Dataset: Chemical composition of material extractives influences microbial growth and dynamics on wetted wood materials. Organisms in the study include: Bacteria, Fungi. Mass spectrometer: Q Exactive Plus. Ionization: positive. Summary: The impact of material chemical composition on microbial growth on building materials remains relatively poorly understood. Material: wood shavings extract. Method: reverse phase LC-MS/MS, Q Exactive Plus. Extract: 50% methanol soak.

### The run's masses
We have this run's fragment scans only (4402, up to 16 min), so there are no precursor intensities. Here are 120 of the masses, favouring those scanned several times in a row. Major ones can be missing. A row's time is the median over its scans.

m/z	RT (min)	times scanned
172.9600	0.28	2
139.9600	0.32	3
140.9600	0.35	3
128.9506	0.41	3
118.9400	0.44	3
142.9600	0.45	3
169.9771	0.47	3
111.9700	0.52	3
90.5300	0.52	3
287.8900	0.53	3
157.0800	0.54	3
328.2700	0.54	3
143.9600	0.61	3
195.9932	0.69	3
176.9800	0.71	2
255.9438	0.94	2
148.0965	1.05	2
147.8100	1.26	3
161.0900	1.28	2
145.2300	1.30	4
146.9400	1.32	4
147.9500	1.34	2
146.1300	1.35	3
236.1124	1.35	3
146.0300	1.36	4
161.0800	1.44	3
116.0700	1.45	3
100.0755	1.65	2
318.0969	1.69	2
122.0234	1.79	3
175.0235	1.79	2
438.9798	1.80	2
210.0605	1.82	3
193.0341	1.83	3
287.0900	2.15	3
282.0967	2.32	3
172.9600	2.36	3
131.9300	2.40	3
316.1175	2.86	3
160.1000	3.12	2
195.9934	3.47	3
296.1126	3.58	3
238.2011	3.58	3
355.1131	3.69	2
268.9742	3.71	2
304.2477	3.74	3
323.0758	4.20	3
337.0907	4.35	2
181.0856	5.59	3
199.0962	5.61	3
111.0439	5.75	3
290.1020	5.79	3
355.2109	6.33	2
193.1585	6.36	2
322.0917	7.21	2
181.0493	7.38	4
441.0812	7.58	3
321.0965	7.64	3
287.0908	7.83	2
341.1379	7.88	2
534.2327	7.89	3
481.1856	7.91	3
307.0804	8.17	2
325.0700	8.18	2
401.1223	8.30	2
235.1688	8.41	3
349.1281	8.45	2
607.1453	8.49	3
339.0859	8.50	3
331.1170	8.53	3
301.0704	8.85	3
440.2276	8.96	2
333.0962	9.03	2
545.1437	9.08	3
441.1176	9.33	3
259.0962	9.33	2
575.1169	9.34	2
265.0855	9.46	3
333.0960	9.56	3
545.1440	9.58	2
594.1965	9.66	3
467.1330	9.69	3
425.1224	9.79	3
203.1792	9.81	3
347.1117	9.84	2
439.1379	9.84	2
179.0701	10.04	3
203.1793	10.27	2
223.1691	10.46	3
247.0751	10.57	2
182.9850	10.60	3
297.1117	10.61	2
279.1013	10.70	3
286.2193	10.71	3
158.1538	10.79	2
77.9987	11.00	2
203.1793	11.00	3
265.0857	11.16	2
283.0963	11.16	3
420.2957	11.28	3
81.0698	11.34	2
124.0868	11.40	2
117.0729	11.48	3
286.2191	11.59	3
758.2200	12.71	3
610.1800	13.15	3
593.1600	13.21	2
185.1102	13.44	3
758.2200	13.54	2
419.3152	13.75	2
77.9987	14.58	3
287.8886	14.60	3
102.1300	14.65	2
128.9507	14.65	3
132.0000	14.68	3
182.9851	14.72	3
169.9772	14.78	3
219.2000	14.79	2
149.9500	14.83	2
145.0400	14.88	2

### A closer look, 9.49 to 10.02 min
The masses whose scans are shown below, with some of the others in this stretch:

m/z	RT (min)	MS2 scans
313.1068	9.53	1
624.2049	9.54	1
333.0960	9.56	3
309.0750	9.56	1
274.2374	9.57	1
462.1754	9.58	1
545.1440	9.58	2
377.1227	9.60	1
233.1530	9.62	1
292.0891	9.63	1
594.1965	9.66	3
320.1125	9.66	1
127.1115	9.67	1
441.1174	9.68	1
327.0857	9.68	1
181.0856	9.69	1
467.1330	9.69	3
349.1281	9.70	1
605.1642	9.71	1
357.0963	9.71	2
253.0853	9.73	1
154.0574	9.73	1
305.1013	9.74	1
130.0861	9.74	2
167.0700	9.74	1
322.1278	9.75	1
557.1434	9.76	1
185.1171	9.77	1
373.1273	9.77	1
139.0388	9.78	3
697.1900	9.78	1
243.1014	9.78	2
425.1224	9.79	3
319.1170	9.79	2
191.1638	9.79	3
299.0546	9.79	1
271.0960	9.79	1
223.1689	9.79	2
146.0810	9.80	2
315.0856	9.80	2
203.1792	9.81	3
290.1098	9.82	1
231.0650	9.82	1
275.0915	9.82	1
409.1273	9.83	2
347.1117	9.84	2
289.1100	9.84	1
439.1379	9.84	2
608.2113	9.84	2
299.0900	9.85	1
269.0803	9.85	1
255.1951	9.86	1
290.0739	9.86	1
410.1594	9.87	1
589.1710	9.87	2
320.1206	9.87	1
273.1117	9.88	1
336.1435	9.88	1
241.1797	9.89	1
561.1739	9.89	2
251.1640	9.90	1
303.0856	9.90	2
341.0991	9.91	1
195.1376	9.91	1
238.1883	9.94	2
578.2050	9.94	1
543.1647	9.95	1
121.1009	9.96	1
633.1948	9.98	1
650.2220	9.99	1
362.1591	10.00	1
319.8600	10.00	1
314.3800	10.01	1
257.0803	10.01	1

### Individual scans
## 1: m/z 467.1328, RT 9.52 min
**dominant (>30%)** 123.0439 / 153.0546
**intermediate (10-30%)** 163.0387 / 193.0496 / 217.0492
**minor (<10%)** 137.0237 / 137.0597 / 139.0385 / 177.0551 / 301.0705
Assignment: Fragment formulas: 153.0546 C8H9O3+, 123.0439 C7H7O2+. The ion is C25H23O9+.

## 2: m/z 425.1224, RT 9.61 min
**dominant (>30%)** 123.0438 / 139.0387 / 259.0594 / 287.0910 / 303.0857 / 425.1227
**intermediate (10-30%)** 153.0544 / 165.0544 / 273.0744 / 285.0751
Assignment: Likely formula C23H20O8 ([M+H]+, ion C23H21O8+).
Chance of each structure for C23H20O8 [M+H]+: Oc1cc(O)cc(C=Cc2c(O)cc(O)c3c2OC(c2ccc(O)c(O)c2)C(O)C3)c1: 0.18; Oc1ccc(C=COC2Cc3c(O)cc(O)cc3OC2c2cc(O)c(O)c(O)c2)cc1: 0.07; other: 0.75

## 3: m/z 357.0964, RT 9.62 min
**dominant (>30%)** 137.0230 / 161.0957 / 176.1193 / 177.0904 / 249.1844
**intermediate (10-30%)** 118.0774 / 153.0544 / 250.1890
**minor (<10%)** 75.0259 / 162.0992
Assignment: Likely formula C19H16O7 ([M+H]+, ion C19H17O7+).

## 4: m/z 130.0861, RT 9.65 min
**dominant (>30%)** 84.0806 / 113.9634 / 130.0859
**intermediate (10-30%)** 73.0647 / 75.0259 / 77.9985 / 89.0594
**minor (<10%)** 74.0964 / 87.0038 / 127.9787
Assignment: Precursor loses CH2O2 to 84.0806. Likely formula C6H11NO2 ([M+H]+, ion C6H12NO2+).

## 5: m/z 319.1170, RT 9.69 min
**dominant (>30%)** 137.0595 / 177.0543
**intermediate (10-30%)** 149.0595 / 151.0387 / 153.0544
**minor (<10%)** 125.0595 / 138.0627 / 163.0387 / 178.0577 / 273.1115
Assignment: The ion is C17H19O6+.

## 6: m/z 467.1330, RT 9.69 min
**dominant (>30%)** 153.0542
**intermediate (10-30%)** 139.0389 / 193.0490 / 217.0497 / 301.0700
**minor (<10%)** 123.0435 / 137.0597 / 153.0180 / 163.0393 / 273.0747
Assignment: The ion is C25H23O9+.

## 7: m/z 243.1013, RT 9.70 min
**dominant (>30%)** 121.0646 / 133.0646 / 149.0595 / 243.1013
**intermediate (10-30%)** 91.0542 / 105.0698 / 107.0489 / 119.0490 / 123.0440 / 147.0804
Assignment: Assigned ions: 149.0595 C9H9O2+, 133.0646 C9H9O+, 121.0646 C8H9O+. The ion is C15H15O3+.

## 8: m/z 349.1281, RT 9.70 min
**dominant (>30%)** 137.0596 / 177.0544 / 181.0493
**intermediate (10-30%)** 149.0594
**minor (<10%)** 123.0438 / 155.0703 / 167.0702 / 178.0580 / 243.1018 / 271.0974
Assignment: The ion is C18H21O7+.

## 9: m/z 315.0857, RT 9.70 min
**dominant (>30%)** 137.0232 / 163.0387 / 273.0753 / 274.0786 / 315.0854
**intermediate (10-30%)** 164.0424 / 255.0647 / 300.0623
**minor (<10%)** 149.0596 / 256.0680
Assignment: Fragments: 273.0753 C15H13O5+, 255.0647 C15H11O4+, 163.0387 C9H7O3+, 149.0596 C9H9O2+, 137.0232 C7H5O3+. The ion is C17H15O6+. Possibly formed in the source.

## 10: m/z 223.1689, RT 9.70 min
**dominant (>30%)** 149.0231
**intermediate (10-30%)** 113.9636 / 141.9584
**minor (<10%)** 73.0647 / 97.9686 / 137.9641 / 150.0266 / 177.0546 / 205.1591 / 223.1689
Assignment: Tentative composition C14H23O2+. A better scan would help confirm this. Some main peaks are unassigned, so the spectrum may be mixed.

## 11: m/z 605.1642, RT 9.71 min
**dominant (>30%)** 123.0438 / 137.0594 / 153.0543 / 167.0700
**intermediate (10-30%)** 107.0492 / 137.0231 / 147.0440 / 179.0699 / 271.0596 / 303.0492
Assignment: Tentative composition C32H29O12+.

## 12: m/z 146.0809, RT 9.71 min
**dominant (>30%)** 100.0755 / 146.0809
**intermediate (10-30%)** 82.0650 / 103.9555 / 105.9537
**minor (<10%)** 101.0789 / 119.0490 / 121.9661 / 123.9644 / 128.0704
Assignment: Likely formula C6H11NO3 ([M+H]+, ion C6H12NO3+).
Chance of each structure for C6H11NO3 [M+H]+: CN1CC(O)CC1C(=O)O: 0.05; O=C(O)C1CCC(O)CN1: 0.05; O=C(O)C1CC(O)CCN1: 0.03; other: 0.87

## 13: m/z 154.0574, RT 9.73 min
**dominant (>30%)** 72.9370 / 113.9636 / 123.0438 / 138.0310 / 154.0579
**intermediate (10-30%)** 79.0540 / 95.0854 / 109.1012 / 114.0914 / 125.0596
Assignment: Low-mass fragments fit 79.0540 C6H7+. No formula scored well. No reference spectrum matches.

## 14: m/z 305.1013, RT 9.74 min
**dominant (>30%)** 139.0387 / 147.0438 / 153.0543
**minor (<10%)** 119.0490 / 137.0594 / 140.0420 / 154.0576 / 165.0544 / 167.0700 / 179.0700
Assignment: Assigned ions: 153.0543 C8H9O3+, 139.0387 C7H7O3+. The ion is C16H17O6+.

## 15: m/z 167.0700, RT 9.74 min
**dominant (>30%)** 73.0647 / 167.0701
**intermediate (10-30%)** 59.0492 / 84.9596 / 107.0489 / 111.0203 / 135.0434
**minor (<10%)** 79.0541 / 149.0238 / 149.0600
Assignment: Precursor loses H2O to 149.0600, CH4O to 135.0434, C2H4O2 to 107.0489. Fragment formulas: 135.0434 C8H7O2+, 107.0489 C7H7O+. Tentative composition C9H11O3+. Possibly formed in the source.

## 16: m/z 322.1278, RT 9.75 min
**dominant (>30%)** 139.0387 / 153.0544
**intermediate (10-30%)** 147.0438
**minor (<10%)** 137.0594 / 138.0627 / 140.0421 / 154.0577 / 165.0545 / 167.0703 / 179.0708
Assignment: The ion is C16H20NO6+.

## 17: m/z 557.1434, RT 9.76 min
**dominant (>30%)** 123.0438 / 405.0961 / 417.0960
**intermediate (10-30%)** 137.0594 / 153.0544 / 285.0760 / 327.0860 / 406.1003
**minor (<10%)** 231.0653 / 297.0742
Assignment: Fragments: 417.0960 C24H17O7+, 405.0961 C23H17O7+, 123.0438 C7H7O2+. Likely formula C31H24O10 ([M+H]+, ion C31H25O10+). Class: Flavonoids.

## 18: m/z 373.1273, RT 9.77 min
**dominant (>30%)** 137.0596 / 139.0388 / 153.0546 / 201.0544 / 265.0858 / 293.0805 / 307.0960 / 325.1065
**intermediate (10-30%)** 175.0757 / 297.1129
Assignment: Tentative composition C20H21O7+.
Chance of each structure for C20H20O7 [M+H]+: COc1cc(C2OC(=O)C3C(c4ccc(O)c(OC)c4)OCC23)ccc1O: 0.12; other: 0.88

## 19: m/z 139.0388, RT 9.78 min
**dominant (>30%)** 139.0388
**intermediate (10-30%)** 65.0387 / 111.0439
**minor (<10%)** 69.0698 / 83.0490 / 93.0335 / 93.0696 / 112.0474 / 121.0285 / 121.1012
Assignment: Fragment formulas: 121.0285 C7H5O2+, 111.0439 C6H7O2+, 93.0335 C6H5O+, 83.0490 C5H7O+, 65.0387 C5H5+. The ion is C7H7O3+. Possibly formed in the source.

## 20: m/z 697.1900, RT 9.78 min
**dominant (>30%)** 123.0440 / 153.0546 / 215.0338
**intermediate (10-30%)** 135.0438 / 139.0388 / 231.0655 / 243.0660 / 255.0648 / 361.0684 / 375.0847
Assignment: Low-mass fragments fit 153.0546 C8H9O3+, 139.0388 C7H7O3+, 123.0440 C7H7O2+. No formula scored well. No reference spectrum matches.

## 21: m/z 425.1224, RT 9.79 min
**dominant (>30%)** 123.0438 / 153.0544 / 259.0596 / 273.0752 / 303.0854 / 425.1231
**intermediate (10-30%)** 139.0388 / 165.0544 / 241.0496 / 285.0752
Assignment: The ion is C23H21O8+.

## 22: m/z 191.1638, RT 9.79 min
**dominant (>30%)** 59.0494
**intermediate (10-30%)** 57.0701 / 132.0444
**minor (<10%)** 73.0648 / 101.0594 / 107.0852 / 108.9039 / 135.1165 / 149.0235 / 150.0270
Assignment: Likely formula C10H22O3 ([M+H]+, ion C10H23O3+). Class: Organooxygen compounds.
Chance of each structure for C10H22O3 [M+H]+: 1-(1-butoxypropan-2-yloxy)propan-2-ol, CCCCOCC(C)OCC(C)O: 0.17; 3-(3-butoxypropoxy)propan-1-ol, CCCCOCCCOCCCO (in silico): 0.03; other: 0.80

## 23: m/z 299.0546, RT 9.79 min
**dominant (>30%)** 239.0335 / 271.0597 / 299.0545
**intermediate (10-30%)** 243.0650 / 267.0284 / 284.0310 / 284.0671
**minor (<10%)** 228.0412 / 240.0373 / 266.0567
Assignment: Ion C16H11O6+; neutral C16H10O6, RDBE 12; structure open.

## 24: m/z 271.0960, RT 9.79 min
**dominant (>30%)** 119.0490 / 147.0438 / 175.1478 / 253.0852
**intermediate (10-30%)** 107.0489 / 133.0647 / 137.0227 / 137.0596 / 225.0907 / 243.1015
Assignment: Assigned ions: 253.0852 C16H13O3+, 147.0438 C9H7O2+, 119.0490 C8H7O+. The ion is C16H15O4+.

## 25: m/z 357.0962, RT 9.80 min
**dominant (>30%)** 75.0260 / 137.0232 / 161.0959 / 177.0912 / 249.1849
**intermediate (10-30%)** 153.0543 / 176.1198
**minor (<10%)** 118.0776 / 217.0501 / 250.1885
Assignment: Fragment formulas: 177.0912 C11H13O2+, 161.0959 C11H13O+, 137.0232 C7H5O3+. Likely formula C19H16O7 ([M+H]+, ion C19H17O7+).

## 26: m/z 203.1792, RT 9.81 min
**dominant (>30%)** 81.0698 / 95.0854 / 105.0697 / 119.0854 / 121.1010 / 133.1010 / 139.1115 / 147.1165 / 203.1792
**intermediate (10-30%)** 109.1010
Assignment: The ion is C15H23+.

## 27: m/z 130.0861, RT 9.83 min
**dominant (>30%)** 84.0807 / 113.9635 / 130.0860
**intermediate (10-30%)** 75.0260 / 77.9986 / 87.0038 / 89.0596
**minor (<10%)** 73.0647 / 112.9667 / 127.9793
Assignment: Precursor loses CH2O2 to 84.0807. Likely formula C6H11NO2 ([M+H]+, ion C6H12NO2+).

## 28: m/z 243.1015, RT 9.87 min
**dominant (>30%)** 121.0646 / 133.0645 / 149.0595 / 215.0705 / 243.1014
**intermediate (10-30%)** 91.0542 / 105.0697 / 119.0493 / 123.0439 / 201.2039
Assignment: Precursor loses C2H4 to 215.0705. Tentatively Equol, Oc1ccc(C2COc3cc(O)ccc3C2)cc1 (C15H14O3, [M+H]+).
Chance of each structure for C15H14O3 [M+H]+: Equol, Oc1ccc(C2COc3cc(O)ccc3C2)cc1: 0.61; 2-(4-hydroxyphenyl)-3-methyl-2,3-dihydro-1-benzofuran-5-ol, CC1c2cc(O)ccc2OC1c1ccc(O)cc1: 0.14; other: 0.25

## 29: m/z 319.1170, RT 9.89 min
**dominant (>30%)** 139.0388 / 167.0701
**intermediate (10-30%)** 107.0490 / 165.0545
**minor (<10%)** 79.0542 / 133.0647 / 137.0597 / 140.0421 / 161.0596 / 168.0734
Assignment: Assigned ions: 167.0701 C9H11O3+, 165.0545 C9H9O3+, 161.0596 C10H9O2+, 139.0388 C7H7O3+, 107.0490 C7H7O+. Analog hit: Duartin (-) | COc1ccc(C2COc3c(ccc(O)c3OC)C2)c(OC)c1O | [M+H]+ | delta -14.0157 | -CH2. (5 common, 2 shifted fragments) That gives C17H18O6 ([M+H]+). Most simply one CH2 fewer (demethylated form or lower homolog), position undetermined. The link is tentative.

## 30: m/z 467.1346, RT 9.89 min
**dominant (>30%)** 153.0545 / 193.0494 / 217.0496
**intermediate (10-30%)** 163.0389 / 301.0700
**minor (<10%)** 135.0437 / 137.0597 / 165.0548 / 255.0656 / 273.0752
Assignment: Fragments: 301.0700 C16H13O6+, 217.0496 C12H9O4+, 193.0494 C10H9O4+, 153.0545 C8H9O3+. The ion is C25H23O9+.

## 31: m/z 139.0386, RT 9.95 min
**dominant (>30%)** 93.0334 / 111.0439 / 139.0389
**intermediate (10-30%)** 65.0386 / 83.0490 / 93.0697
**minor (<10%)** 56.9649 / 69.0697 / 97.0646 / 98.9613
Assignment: Assigned product ions: 111.0439 C6H7O2+, 93.0334 C6H5O+, 83.0490 C5H7O+, 65.0386 C5H5+. The ion is C7H7O3+. Possibly formed in the source.

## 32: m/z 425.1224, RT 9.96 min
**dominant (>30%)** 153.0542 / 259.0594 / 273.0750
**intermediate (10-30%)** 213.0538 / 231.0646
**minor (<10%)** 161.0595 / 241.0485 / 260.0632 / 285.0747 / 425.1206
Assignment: Fragment formulas: 273.0750 C15H13O5+, 259.0594 C14H11O5+, 153.0542 C8H9O3+. Likely formula C23H20O8 ([M+H]+, ion C23H21O8+).

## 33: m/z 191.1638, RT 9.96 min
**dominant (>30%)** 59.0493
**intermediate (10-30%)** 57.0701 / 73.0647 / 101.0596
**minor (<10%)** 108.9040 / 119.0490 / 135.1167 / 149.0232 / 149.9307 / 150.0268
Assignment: Likely formula C10H22O3 ([M+H]+, ion C10H23O3+). Class: Organooxygen compounds.
Chance of each structure for C10H22O3 [M+H]+: 1-(1-butoxypropan-2-yloxy)propan-2-ol, CCCCOCC(C)OCC(C)O: 0.17; 3-(3-butoxypropoxy)propan-1-ol, CCCCOCCCOCCCO (in silico): 0.03; other: 0.80

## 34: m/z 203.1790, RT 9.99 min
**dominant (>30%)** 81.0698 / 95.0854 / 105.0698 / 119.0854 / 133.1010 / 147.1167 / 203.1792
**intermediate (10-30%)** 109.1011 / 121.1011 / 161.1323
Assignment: The ion is C15H23+.

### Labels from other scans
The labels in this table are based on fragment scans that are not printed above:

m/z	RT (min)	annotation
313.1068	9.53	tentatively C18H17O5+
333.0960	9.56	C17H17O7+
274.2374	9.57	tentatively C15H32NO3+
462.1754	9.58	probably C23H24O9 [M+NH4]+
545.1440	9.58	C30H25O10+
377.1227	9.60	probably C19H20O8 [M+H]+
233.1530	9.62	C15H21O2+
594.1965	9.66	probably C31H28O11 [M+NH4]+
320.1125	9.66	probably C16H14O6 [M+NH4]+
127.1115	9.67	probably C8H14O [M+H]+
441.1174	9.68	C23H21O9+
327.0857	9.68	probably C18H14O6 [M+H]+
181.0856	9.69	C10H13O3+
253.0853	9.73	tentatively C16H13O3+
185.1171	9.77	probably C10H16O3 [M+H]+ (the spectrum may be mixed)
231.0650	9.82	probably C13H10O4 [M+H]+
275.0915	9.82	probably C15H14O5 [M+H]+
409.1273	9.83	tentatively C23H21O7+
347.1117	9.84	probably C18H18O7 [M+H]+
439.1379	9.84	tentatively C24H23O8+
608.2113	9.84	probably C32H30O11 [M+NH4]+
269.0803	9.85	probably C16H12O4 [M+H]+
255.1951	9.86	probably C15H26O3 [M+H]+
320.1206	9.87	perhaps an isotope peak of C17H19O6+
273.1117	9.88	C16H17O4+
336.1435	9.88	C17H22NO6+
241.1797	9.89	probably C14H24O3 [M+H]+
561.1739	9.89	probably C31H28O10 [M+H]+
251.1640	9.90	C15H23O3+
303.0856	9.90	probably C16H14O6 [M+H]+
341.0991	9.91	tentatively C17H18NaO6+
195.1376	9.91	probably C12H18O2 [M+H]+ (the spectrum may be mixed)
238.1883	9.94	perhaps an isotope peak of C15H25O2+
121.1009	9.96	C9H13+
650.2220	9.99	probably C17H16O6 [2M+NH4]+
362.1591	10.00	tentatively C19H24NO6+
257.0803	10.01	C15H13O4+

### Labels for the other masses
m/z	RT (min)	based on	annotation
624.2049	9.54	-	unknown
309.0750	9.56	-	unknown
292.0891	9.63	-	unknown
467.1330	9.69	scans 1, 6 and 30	C25H23O9+
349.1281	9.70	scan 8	C18H21O7+
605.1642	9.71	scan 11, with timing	probably [2M+H]+ of the molecule that gives 320.1125 (C16H14O6)
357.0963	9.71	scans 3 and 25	probably C19H16O7 [M+H]+
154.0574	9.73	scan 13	unknown
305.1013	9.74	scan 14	C16H17O6+
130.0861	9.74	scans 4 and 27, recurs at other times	probably C6H11NO2 [M+H]+ (perhaps background, or a peak's tail)
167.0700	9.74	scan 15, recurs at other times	tentatively C9H11O3+ (perhaps background, or a peak's tail)
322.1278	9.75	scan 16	C16H20NO6+
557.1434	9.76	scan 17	probably C31H24O10 [M+H]+
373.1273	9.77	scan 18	tentatively C20H21O7+
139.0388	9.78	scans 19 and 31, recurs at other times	C7H7O3+ (perhaps background, or a peak's tail)
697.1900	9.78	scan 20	unknown
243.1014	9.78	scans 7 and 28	tentatively Equol, C15H14O3 [M+H]+
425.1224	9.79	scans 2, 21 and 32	probably C23H20O8 [M+H]+
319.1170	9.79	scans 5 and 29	probably C17H18O6 [M+H]+
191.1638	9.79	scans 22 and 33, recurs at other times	probably C10H22O3 [M+H]+ (perhaps background, or a peak's tail)
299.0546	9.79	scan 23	C16H11O6+
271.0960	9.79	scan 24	C16H15O4+
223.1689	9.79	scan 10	tentatively C14H23O2+ (the spectrum may be mixed)
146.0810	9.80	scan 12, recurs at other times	probably C6H11NO3 [M+H]+ (perhaps background, or a peak's tail)
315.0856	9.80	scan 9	C17H15O6+
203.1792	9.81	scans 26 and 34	C15H23+
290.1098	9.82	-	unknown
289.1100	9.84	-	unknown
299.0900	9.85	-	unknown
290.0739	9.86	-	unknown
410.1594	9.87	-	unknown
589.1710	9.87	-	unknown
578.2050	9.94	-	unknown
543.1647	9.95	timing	probably [M+H-H2O]+ of the molecule that gives 561.1739 (C31H28O10)
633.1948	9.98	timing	probably [2M+H]+ of the molecule that gives 650.2220 (C17H16O6)
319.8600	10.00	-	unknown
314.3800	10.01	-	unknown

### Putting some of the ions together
- At 9.66 min, 2 masses probably come from one molecule, C16H14O6: 320.1125 [M+NH4]+ and 605.1642 [2M+H]+.
- At 9.89 min, 2 masses probably come from one molecule, C31H28O10: 561.1739 [M+H]+ and 543.1647 [M+H-H2O]+.
- At 9.99 min, 2 masses probably come from one molecule, C17H16O6: 650.2220 [2M+NH4]+ and 633.1948 [2M+H]+.